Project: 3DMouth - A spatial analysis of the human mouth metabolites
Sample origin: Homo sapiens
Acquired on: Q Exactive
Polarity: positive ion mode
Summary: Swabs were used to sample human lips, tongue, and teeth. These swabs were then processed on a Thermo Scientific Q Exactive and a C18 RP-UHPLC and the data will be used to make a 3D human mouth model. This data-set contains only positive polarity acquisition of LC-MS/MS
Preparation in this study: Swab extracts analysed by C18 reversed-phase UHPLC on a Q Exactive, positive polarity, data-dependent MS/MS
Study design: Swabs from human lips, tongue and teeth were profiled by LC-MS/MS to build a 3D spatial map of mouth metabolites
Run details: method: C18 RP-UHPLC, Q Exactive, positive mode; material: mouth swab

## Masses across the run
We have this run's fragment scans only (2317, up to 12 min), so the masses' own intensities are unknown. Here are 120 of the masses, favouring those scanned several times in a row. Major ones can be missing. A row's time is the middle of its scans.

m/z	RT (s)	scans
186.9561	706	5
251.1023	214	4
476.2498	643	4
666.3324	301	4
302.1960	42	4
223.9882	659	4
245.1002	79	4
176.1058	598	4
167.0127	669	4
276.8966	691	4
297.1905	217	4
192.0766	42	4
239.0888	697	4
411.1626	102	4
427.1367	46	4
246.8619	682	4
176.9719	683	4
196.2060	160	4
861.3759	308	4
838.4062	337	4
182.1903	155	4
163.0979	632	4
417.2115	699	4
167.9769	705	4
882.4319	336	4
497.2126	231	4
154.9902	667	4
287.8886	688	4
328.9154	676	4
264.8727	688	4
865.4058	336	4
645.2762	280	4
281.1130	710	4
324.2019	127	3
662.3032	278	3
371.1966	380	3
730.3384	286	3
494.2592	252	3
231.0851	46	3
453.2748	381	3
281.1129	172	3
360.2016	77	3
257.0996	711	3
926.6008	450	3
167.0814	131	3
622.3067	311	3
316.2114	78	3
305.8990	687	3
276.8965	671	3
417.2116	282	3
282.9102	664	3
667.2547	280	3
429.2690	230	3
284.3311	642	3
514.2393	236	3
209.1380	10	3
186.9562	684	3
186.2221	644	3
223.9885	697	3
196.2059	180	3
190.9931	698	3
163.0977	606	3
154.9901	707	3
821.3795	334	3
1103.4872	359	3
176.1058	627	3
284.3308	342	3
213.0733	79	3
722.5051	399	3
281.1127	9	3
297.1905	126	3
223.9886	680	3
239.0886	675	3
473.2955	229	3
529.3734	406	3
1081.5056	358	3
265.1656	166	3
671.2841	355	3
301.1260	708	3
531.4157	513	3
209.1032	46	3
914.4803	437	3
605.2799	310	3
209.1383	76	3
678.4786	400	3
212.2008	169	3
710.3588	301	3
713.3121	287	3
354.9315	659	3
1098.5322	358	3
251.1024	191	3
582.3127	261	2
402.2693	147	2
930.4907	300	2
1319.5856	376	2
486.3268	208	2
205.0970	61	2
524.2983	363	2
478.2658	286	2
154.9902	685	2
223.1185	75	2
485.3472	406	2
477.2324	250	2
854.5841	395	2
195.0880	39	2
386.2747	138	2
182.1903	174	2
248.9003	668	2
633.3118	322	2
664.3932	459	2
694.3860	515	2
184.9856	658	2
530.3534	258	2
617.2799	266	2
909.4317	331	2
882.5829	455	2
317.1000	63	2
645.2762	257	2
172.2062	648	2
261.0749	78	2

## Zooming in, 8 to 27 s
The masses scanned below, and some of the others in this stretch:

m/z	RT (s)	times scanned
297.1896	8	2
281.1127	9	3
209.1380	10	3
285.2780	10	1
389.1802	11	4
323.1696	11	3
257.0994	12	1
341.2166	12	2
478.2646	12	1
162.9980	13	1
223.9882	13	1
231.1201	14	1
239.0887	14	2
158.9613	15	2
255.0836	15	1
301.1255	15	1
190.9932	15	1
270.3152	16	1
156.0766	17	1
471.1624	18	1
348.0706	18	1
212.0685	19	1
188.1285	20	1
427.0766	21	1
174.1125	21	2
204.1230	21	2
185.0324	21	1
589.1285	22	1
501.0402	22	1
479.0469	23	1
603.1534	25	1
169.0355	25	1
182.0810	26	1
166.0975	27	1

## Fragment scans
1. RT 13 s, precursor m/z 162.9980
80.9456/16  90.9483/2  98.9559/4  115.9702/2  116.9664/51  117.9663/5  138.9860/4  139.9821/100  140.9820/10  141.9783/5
Likely inorganic or metal-containing ion. Estimated probability 0.80.

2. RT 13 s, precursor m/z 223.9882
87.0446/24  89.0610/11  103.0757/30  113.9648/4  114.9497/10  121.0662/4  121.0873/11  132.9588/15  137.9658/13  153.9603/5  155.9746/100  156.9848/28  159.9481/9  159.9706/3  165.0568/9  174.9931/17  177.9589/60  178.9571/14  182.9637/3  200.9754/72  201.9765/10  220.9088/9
Likely inorganic or metal-containing ion. Estimated probability 0.80.

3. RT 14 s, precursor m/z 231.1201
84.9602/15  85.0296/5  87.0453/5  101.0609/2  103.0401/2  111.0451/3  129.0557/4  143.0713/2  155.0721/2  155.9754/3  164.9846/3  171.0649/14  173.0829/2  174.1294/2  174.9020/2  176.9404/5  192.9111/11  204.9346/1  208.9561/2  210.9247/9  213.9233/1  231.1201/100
Best ion formula, uncertain: C9H20NaO5+. This scan alone may not settle the call.

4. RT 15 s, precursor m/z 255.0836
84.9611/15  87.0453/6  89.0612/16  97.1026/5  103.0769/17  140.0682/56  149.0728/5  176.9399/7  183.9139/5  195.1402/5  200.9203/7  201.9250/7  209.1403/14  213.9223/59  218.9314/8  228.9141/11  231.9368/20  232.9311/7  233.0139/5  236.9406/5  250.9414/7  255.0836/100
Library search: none. No confident formula. Small ions: 87.0453 C4H7O2+.

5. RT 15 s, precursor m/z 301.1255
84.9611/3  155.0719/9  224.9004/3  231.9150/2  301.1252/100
Best ion formula, uncertain: C12H22NaO7+. This scan alone may not settle the call.

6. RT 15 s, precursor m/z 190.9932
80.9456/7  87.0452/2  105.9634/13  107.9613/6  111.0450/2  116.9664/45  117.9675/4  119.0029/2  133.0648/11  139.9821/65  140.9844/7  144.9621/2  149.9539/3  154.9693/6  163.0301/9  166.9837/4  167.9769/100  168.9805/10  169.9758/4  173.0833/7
Likely inorganic or metal-containing ion. Estimated probability 0.80.

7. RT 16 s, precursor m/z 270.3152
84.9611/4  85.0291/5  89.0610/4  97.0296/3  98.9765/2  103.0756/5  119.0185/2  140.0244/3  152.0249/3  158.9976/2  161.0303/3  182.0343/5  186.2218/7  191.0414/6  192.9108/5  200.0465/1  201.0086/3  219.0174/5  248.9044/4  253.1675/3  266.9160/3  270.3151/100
Best ion formula, uncertain: C18H40N+.

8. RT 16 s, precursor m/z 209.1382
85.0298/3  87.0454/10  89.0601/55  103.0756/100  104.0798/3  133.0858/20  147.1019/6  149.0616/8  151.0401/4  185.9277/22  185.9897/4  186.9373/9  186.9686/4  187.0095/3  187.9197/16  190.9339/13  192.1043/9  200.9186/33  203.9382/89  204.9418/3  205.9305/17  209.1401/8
Likely COCCOCCOCCOCCO (C9H20O5, [M+H]+).

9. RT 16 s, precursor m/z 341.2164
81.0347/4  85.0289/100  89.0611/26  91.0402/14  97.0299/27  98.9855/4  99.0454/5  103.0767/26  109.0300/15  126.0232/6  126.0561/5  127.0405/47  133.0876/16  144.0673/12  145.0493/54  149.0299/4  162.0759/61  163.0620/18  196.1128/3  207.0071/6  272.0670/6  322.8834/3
Composition C15H33O8+; not identified further. This scan alone may not settle the call.

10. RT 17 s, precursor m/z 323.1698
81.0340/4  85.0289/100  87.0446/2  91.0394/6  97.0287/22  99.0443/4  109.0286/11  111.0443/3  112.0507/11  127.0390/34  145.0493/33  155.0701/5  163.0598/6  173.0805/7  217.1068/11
Ion C14H27O8+, likely [M+H]+ of C14H26O8; structure open. Estimated probability 0.74.
Peak assignments:
  m/z 85.0289 C4H5O2+
  m/z 91.0394 C3H7O3+
  m/z 97.0287 C5H5O2+
  m/z 99.0443 C5H7O2+
  m/z 109.0286 C6H5O2+
  m/z 127.0390 C6H7O3+
  m/z 145.0493 C6H9O4+
  m/z 163.0598 C6H11O5+
  m/z 217.1068 C10H17O5+

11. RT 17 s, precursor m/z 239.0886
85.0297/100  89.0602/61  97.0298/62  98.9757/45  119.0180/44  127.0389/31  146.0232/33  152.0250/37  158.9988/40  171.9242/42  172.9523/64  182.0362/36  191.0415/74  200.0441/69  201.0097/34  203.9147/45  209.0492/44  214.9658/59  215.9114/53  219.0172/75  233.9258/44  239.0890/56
Best ion formula, uncertain: C10H16NaO5+. Another ion of the same compound would help confirm this. Much of the strong signal is not assigned to this ion.

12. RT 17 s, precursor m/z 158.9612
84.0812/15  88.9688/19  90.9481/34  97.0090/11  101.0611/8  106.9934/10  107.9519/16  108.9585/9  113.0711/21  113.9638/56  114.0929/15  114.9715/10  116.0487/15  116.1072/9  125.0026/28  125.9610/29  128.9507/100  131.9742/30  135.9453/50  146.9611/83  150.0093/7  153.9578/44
Likely inorganic or metal-containing ion. Estimated probability 0.80.

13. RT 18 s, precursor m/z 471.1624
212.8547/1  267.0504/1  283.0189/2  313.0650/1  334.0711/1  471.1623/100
Composition C20H32KO10+; not identified further. Another ion of the same compound would help confirm this.

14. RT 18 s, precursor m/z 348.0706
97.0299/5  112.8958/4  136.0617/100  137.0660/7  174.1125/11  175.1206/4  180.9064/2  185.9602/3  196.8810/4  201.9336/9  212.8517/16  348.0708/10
Tentatively adenosine 5'-monophosphate, Nc1ncnc2c1ncn2C1OC(COP(=O)(O)O)C(O)C1O or a related isomer (C10H14N5O7P, [M+H]+). Estimated probability 0.57. Likely class: Purine nucleotides. This scan alone may not settle the call.
Candidates for C10H14N5O7P [M+H]+, with the chance of each:
  adenosine 5'-monophosphate, Nc1ncnc2c1ncn2C1OC(COP(=O)(O)O)C(O)C1O: 0.14
  Alpha-adenosine monophosphate, Nc1ncnc2ncn(C3OC(COP(=O)(O)O)C(O)C3O)c12: 0.03
  3'-AMP, Nc1ncnc2c1ncn2C1OC(CO)C(OP(=O)(O)O)C1O: 0.03
  something else: 0.80

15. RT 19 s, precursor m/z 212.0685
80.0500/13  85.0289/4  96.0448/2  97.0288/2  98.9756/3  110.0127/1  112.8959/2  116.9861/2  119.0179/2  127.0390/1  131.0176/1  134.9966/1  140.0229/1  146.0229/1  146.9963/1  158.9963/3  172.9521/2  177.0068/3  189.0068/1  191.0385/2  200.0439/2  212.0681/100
Best ion formula, uncertain: C8H15KNO3+. Another ion of the same compound would help confirm this.

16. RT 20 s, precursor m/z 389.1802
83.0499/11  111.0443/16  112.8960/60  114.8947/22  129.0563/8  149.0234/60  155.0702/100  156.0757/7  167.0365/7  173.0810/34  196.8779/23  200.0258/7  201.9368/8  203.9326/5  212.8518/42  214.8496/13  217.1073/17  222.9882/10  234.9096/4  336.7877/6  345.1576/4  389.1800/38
Tentatively 1,4,7,14,17-pentaoxacyclotricosane-8,13,18,23-tetrone, O=C1CCCCC(=O)OCCOC(=O)CCCCC(=O)OCCOCCO1 or a related isomer (C18H28O9, [M+H]+). Estimated probability 0.51.
Peak assignments:
  m/z 83.0499 C5H7O+
  m/z 111.0443 C6H7O2+
  m/z 149.0234 C8H5O3+
  m/z 217.1073 C10H17O5+
  m/z 345.1576 C16H25O8+
  m/z 389.1800 precursor
Candidates, with the chance of each:
  1,4,7,14,17-pentaoxacyclotricosane-8,13,18,23-tetrone, O=C1CCCCC(=O)OCCOC(=O)CCCCC(=O)OCCOCCO1 as [M+H]+: 0.27
  O=C(O)CCCCC(=O)OCCOCCOCCOC(=O)CCCCC(=O)O as [M+H-H2O]+: 0.05
  something else: 0.68

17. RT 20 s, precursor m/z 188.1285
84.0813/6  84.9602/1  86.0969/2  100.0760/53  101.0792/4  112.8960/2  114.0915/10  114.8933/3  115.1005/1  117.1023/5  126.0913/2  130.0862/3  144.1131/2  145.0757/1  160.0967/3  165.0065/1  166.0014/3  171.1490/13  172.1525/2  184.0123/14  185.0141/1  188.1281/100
Best ion formula, uncertain: C9H18NO3+. Estimated probability 0.76.
Peak assignments:
  m/z 84.0813 C5H10N+
  m/z 100.0760 C5H10NO+
  m/z 114.0915 C6H12NO+
  m/z 130.0862 C6H12NO2+
  m/z 160.0967 C7H14NO3+
  m/z 188.1281 precursor

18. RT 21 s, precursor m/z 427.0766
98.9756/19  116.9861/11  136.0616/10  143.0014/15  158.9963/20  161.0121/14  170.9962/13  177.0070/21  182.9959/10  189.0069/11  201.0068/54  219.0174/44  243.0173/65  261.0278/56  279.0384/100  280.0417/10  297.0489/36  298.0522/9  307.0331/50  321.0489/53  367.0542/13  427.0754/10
Likely metal adduct ion. Estimated probability 0.58.

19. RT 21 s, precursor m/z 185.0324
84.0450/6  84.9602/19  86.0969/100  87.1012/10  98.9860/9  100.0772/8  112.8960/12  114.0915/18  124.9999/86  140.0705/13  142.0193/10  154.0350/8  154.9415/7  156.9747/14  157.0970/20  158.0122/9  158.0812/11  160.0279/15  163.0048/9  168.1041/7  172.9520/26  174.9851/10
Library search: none. No confident formula.

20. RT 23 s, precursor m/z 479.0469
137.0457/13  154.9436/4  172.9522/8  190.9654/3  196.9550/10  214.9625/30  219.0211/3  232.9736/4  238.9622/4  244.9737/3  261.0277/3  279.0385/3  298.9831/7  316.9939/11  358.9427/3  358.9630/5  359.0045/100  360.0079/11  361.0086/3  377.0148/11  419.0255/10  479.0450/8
Likely inorganic or metal-containing ion. This scan alone may not settle the call. Estimated probability 0.70.

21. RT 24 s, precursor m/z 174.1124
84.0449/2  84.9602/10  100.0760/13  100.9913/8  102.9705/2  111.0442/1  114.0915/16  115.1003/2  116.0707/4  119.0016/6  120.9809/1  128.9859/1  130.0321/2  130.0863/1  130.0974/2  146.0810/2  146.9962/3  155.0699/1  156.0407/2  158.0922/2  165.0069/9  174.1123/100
Ion C8H16NO3+, likely [M+H]+ of C8H15NO3; structure open.

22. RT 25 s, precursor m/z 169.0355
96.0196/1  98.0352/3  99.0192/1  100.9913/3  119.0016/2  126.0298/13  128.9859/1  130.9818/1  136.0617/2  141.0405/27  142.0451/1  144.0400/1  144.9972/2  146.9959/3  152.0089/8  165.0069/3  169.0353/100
Likely Uric acid, O=c1[nH]c(=O)c2[nH]c(O)nc2[nH]1 (C5H4N4O3, [M+H]+). Estimated probability 0.87. Likely class: Imidazopyrimidines.
Peak assignments:
  m/z 98.0352 C3H4N3O+
  m/z 126.0298 C4H4N3O2+
  m/z 141.0405 C4H5N4O2+
  m/z 169.0353 precursor
Candidates for C5H4N4O3 [M+H]+, with the chance of each:
  Uric acid, O=c1[nH]c(=O)c2[nH]c(O)nc2[nH]1: 0.87
  2,4-dihydro-1H-pyrazolo[4,3-d]pyrimidine-3,5,7-trione, O=c1[nH]c(=O)c2[nH][nH]c(=O)c2[nH]1: 0.04
  something else: 0.09

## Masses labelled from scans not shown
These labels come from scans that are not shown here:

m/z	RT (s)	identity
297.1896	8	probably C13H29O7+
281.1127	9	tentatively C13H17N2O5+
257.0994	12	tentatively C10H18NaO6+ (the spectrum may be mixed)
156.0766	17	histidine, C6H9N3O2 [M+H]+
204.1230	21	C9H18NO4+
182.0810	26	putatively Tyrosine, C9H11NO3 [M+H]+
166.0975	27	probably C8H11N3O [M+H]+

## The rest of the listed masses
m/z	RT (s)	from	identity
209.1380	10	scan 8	likely COCCOCCOCCOCCO, C9H20O5 [M+H]+, usually a lab contaminant
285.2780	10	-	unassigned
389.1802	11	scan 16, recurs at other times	tentatively 1,4,7,14,17-pentaoxacyclotricosane-8,13,18,23-tetrone or an isomer, C18H28O9 [M+H]+, usually a lab contaminant (perhaps background, or a peak's tail)
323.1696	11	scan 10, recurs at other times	probably C14H26O8 [M+H]+ (perhaps background, or a peak's tail)
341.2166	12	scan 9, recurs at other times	probably C15H33O8+ (perhaps background, or a peak's tail)
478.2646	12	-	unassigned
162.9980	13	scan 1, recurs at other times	probably an inorganic or metal-containing ion (perhaps background, or a peak's tail)
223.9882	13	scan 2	probably an inorganic or metal-containing ion
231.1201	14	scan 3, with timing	probably [M+Na]+ of the molecule that gives 209.1380 (likely COCCOCCOCCOCCO), usually a lab contaminant
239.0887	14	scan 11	tentatively C10H16NaO5+ (the spectrum may be mixed)
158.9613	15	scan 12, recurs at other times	probably an inorganic or metal-containing ion (perhaps background, or a peak's tail)
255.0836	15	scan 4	unassigned
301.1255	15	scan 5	tentatively C12H22NaO7+
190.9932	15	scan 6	probably an inorganic or metal-containing ion
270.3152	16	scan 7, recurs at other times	tentatively C18H40N+ (perhaps background, or a peak's tail)
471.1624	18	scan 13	probably C20H32KO10+
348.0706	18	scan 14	tentatively adenosine 5'-monophosphate or an isomer, C10H14N5O7P [M+H]+
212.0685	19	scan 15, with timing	probably [M+K]+ of the molecule that gives 174.1125 (C8H15NO3)
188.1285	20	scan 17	tentatively C9H18NO3+
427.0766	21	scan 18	probably a metal adduct ion
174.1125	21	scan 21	probably C8H15NO3 [M+H]+
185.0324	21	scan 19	unassigned
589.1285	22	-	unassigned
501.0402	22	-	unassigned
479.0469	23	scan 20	probably an inorganic or metal-containing ion
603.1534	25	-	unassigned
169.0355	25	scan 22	likely Uric acid, C5H4N4O3 [M+H]+

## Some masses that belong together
- At 10 s, 2 masses probably come from one molecule, likely COCCOCCOCCOCCO (C9H20O5), usually a lab contaminant: 209.1380 [M+H]+ and 231.1201 [M+Na]+.
- At 21 s, 2 masses probably come from one molecule, C8H15NO3: 174.1125 [M+H]+ and 212.0685 [M+K]+.